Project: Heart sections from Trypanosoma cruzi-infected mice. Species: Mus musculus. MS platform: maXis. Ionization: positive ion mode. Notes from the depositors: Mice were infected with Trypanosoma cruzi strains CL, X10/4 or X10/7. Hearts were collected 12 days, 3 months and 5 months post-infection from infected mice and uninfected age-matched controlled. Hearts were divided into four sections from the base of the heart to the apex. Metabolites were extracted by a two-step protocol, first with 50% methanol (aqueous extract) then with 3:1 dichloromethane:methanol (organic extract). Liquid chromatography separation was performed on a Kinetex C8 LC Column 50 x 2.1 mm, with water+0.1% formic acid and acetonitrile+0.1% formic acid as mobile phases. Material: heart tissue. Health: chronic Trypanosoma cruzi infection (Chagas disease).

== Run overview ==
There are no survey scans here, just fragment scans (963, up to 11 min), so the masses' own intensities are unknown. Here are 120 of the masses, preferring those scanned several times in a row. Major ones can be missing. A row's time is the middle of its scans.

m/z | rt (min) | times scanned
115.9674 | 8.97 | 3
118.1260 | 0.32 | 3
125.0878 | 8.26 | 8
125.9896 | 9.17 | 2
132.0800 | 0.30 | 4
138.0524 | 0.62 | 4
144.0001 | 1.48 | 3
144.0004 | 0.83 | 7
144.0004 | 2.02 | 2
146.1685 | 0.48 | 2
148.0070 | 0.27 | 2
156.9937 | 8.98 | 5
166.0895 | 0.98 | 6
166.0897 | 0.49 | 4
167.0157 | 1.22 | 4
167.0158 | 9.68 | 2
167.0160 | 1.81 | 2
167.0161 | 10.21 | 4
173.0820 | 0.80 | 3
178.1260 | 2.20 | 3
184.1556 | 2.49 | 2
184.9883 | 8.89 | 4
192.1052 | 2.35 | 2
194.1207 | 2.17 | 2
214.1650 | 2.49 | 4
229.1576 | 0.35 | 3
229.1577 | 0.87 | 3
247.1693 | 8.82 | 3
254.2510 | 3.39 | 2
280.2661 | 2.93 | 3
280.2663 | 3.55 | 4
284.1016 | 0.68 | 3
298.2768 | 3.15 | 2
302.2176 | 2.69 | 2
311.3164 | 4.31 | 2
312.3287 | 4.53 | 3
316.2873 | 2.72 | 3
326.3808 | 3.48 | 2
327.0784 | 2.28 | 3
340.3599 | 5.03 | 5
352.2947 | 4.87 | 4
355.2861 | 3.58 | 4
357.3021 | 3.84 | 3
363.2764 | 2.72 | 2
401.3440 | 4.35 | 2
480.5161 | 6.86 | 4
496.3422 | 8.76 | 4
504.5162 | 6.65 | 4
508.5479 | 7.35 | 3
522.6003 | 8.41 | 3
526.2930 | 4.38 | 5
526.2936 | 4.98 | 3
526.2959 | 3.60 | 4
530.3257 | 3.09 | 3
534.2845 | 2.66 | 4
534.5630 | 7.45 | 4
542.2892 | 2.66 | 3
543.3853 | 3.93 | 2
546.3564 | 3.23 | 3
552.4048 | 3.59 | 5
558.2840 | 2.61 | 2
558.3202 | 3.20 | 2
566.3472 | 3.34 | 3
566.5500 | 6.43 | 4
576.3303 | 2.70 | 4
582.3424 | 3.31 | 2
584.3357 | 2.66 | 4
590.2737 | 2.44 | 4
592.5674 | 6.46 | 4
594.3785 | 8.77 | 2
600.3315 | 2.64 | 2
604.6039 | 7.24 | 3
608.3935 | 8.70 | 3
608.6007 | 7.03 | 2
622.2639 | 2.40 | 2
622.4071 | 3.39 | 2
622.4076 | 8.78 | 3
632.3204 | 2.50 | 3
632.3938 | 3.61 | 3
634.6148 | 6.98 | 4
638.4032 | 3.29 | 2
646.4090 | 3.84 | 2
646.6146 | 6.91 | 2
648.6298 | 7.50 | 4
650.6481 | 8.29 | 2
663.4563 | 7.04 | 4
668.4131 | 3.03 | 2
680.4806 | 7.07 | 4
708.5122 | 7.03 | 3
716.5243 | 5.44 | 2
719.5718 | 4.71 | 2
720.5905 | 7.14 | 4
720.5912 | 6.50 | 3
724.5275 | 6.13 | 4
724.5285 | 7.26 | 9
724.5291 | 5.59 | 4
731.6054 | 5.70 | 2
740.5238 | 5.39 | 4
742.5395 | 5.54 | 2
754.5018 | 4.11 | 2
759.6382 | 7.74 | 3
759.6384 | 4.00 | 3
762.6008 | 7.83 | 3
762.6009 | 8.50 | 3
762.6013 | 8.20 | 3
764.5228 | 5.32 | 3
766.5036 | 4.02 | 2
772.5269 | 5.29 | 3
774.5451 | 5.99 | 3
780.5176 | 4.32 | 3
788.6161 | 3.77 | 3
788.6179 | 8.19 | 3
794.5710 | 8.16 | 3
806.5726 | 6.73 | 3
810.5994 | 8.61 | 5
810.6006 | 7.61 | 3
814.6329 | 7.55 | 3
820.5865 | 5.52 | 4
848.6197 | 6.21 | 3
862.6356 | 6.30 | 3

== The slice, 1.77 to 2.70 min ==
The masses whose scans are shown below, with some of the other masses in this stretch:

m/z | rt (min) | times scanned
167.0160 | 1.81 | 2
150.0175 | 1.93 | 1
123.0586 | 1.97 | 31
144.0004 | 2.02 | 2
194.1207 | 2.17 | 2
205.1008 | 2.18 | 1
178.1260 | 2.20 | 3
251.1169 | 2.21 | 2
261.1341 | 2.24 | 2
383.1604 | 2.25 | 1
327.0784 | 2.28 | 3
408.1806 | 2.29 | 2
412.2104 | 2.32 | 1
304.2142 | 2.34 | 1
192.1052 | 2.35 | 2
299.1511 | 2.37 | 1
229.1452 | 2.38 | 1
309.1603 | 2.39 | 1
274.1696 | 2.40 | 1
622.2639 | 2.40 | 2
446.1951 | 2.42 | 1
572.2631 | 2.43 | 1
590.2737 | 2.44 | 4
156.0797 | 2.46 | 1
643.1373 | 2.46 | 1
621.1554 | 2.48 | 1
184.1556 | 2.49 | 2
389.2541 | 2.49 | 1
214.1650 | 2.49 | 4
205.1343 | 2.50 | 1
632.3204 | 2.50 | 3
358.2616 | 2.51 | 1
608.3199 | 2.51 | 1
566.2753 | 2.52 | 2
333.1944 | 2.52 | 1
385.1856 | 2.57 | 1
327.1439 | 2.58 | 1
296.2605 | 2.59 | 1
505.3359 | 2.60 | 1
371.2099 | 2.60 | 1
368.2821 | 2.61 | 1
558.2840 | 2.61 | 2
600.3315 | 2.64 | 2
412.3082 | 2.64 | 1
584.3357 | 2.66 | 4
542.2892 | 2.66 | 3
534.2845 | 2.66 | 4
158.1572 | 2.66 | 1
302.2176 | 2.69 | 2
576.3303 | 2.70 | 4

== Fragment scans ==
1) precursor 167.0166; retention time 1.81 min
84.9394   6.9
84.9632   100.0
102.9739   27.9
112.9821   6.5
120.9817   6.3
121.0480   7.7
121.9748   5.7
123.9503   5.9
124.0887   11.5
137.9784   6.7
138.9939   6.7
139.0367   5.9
Reads as inorganic or metal-containing ion.

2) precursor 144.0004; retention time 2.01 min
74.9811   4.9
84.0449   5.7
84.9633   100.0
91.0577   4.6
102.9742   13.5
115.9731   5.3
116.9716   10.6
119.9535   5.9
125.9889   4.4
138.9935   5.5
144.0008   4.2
Reads as inorganic or metal-containing ion.

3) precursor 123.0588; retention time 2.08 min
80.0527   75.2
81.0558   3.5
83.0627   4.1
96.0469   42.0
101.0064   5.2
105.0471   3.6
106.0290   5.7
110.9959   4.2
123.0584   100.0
Precursor loses HCN to 96.0469, HNCO to 80.0527.

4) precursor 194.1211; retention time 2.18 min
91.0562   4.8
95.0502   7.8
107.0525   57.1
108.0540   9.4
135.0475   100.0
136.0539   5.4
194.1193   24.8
Ranked ion formulas (unconfirmed): C8H20NO2S+ 0.51. The first would be C8H19NO2S as [M+H]+. Under C8H20NO2S+: assigned ions: 135.0475 C5H11O2S+, 107.0525 C4H11OS+, 95.0502 C6H7O+. Precursor loses C3H9N to 135.0475.

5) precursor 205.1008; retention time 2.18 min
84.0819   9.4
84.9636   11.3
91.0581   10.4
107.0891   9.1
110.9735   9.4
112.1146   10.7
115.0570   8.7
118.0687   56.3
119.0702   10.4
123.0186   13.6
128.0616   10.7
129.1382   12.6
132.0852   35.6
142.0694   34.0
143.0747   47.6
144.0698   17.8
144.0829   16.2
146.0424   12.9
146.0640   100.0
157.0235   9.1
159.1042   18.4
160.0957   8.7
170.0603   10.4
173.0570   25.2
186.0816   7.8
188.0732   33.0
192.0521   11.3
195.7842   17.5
Ion formula probably C8H17N2O2S+.
Peaks: 188.0732 C8H14NO2S+ loss of NH3; 146.0640 C6H12NOS+ loss of C2H5NO; 144.0829 C7H14NS+ loss of CH3NO2; 142.0694 C7H12NS+ loss of CH5NO2; 132.0852 C6H14NS+ loss of C2H3NO2; 129.1382 C7H17N2+ loss of CO2S; 118.0687 C5H12NS+ loss of C3H5NO2; 115.0570 C6H11S+ loss of C2H6N2O2; 91.0581 C4H11S+; 84.0819 C5H10N+

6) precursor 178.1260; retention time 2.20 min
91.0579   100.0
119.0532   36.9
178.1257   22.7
Ranked ion formulas (unconfirmed): C8H20NOS+ 0.53. The first would be C8H19NOS as [M+H]+. Under C8H20NOS+: assigned ions: 119.0532 C5H11OS+, 91.0579 C4H11S+. Precursor loses C3H9N to 119.0532.

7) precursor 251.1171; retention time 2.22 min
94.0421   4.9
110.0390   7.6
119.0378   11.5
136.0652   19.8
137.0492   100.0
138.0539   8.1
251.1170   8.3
Ion formula probably C11H15N4O3+.

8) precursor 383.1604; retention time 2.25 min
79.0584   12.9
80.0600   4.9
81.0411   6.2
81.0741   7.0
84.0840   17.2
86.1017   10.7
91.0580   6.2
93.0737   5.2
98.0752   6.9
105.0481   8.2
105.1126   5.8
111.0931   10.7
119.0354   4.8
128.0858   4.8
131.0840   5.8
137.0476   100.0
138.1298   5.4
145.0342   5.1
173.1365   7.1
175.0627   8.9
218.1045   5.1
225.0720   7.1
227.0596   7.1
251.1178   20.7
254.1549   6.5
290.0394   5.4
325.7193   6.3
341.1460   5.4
Precursor loses C5H8O4 to 251.1178.

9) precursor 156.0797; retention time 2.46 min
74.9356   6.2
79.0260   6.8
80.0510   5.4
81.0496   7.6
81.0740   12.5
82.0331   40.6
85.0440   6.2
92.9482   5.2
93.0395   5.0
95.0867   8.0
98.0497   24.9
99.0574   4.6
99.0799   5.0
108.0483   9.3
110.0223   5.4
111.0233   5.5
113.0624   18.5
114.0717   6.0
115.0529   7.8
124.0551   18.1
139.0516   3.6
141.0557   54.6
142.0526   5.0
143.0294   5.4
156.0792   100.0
Unknown.

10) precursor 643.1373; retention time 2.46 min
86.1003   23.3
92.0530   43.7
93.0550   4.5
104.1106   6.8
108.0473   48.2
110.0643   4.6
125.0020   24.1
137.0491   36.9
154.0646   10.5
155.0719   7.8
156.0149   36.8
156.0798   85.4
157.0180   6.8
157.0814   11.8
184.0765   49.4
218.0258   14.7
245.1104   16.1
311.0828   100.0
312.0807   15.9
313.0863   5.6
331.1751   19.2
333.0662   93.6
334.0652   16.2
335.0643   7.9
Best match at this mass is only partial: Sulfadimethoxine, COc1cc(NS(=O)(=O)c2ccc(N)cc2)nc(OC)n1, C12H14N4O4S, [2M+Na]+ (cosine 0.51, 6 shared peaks).

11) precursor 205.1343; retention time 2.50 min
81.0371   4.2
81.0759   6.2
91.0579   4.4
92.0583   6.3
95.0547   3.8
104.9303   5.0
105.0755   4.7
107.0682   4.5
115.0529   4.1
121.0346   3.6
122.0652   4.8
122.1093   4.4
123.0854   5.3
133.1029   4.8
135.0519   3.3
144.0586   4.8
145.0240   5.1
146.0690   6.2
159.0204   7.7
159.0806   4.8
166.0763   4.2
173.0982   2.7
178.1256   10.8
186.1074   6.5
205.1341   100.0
Ion formula probably C12H17N2O+. This scan alone may not settle the call.

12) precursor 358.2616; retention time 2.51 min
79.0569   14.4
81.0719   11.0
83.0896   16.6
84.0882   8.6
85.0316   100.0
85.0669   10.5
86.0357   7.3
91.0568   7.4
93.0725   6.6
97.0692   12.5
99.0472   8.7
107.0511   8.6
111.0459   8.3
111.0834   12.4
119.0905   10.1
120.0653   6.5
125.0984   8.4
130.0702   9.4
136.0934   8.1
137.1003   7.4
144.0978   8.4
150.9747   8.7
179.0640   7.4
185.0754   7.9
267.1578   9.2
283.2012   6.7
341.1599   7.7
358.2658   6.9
Ion formula probably C19H36NO5+. This scan alone may not settle the call. Some main peaks are unassigned, so the spectrum may be mixed.

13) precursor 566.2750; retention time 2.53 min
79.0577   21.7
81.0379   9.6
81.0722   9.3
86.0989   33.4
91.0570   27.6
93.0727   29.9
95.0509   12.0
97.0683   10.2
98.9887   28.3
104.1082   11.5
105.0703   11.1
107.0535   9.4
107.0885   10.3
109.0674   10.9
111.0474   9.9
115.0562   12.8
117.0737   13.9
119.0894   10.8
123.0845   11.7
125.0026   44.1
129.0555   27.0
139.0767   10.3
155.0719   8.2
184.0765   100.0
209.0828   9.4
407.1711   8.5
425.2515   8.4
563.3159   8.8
Unassigned.

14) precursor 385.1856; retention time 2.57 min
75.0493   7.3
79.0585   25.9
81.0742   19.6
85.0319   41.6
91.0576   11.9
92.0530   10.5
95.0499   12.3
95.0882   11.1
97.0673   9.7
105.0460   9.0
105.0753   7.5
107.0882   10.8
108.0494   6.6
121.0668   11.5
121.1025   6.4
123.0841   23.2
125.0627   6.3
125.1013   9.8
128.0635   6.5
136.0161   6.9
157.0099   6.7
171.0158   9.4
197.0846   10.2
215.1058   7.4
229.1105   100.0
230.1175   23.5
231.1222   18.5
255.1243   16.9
Ion formula probably C17H30NaO8+. Another ion of the same compound would help confirm this. Some main peaks are unassigned, so the spectrum may be mixed.

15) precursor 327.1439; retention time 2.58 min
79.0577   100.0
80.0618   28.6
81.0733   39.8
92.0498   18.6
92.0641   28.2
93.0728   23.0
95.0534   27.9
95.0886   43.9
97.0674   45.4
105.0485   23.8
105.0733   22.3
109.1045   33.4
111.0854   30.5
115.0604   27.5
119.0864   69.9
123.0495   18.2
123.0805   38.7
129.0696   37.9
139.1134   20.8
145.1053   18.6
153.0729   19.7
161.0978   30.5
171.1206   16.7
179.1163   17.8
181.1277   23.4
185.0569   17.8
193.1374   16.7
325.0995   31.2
Ion formula probably C20H20N2NaO+. Another ion of the same compound would help confirm this. Some main peaks are unassigned, so the spectrum may be mixed.

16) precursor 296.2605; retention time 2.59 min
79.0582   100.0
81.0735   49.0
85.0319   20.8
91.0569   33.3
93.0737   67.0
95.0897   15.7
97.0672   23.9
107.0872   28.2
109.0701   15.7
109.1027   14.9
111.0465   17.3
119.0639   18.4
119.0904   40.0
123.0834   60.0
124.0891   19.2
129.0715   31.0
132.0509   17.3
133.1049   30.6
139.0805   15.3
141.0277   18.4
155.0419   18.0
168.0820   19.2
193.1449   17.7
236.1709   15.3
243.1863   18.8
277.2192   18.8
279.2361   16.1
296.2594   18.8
Ion formula probably C18H34NO2+. Some main peaks are unassigned, so the spectrum may be mixed.

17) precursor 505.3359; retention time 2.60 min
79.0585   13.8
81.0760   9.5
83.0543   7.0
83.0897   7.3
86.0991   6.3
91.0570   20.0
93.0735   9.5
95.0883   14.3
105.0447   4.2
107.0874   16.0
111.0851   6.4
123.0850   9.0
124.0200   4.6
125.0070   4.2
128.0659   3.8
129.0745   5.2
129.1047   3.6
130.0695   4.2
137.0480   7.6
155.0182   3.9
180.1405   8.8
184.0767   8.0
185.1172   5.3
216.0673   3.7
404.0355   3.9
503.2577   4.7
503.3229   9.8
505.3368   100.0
Unassigned.

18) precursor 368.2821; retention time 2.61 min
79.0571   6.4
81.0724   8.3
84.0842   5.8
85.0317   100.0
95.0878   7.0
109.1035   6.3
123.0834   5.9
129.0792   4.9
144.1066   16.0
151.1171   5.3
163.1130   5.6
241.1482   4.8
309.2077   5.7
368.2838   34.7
Ion formula probably C21H38NO4+. This scan alone may not settle the call. Some main peaks are unassigned, so the spectrum may be mixed.

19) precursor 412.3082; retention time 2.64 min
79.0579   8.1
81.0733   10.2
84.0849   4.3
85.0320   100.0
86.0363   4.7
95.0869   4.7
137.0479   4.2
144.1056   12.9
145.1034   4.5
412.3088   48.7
The ion is C23H42NO5+. This scan alone may not settle the call. Some main peaks are unassigned, so the spectrum may be mixed.

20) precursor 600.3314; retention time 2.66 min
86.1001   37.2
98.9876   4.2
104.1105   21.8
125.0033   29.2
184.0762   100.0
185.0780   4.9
Likely formula C30H50NO9P ([M+H]+, ion C30H51NO9P+). Class: Glycerophospholipids.

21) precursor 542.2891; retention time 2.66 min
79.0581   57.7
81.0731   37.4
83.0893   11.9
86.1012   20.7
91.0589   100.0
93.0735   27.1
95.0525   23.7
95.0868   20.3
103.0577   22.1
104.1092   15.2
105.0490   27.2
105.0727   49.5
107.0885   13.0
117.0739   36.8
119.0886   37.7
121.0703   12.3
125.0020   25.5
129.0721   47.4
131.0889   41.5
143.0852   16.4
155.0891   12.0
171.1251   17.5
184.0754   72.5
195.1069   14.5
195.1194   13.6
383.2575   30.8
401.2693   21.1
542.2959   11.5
Precursor loses C2H8NO4P to 401.2693.

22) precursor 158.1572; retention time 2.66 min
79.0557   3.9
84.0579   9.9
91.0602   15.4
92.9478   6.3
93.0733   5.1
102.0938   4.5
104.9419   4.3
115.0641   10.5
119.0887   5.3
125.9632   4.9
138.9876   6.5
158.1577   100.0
Precursor loses C4H8 to 102.0938.

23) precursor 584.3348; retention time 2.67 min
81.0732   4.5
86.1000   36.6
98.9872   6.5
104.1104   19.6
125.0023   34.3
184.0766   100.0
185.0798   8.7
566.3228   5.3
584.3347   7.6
A weak lead: LPC 22:6;O, C30H50NO8P, [M+H]+.
Peaks: 584.3347 C30H51NO8P+ (precursor); 566.3228 C30H49NO7P+ loss of H2O

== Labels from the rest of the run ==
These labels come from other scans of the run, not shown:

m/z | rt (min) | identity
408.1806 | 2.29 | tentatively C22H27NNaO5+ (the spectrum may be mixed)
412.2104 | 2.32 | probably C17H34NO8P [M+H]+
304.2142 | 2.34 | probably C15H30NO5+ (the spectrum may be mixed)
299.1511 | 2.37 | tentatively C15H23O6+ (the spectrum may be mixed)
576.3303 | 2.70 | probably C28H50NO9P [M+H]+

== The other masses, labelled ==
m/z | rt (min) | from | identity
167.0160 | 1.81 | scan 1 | probably an inorganic or metal-containing ion
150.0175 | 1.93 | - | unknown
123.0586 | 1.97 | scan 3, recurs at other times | unknown (perhaps background, or a peak's tail)
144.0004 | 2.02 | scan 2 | probably an inorganic or metal-containing ion
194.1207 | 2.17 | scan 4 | unknown
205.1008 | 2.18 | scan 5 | tentatively C8H17N2O2S+
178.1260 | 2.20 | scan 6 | unknown
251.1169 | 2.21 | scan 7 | tentatively C11H15N4O3+
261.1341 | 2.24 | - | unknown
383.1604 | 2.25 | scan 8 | unknown
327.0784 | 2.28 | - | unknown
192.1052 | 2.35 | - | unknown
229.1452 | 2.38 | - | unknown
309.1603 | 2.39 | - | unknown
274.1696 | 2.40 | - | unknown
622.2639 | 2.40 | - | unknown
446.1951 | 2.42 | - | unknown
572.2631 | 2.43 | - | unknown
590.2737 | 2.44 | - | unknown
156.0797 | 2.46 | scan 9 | unknown
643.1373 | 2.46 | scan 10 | unknown
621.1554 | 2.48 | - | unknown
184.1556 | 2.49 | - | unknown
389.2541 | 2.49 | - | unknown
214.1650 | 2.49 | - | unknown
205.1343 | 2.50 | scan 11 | tentatively C12H17N2O+
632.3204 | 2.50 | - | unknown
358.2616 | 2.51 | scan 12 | tentatively C19H36NO5+ (the spectrum may be mixed)
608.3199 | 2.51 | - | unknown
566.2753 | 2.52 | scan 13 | unknown
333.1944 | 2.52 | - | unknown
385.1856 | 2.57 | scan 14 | tentatively C17H30NaO8+ (the spectrum may be mixed)
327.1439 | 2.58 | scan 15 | tentatively C20H20N2NaO+ (the spectrum may be mixed)
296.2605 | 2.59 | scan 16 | tentatively C18H34NO2+ (the spectrum may be mixed)
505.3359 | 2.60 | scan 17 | unknown
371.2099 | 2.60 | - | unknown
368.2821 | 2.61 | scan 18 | tentatively C21H38NO4+ (the spectrum may be mixed)
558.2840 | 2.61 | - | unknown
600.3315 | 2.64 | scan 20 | probably C30H50NO9P [M+H]+
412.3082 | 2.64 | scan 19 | probably C23H42NO5+ (the spectrum may be mixed)
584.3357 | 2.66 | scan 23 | tentatively LPC 22:6;O, C30H50NO8P [M+H]+
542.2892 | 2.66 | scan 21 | unknown
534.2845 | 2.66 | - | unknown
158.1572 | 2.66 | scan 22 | unknown
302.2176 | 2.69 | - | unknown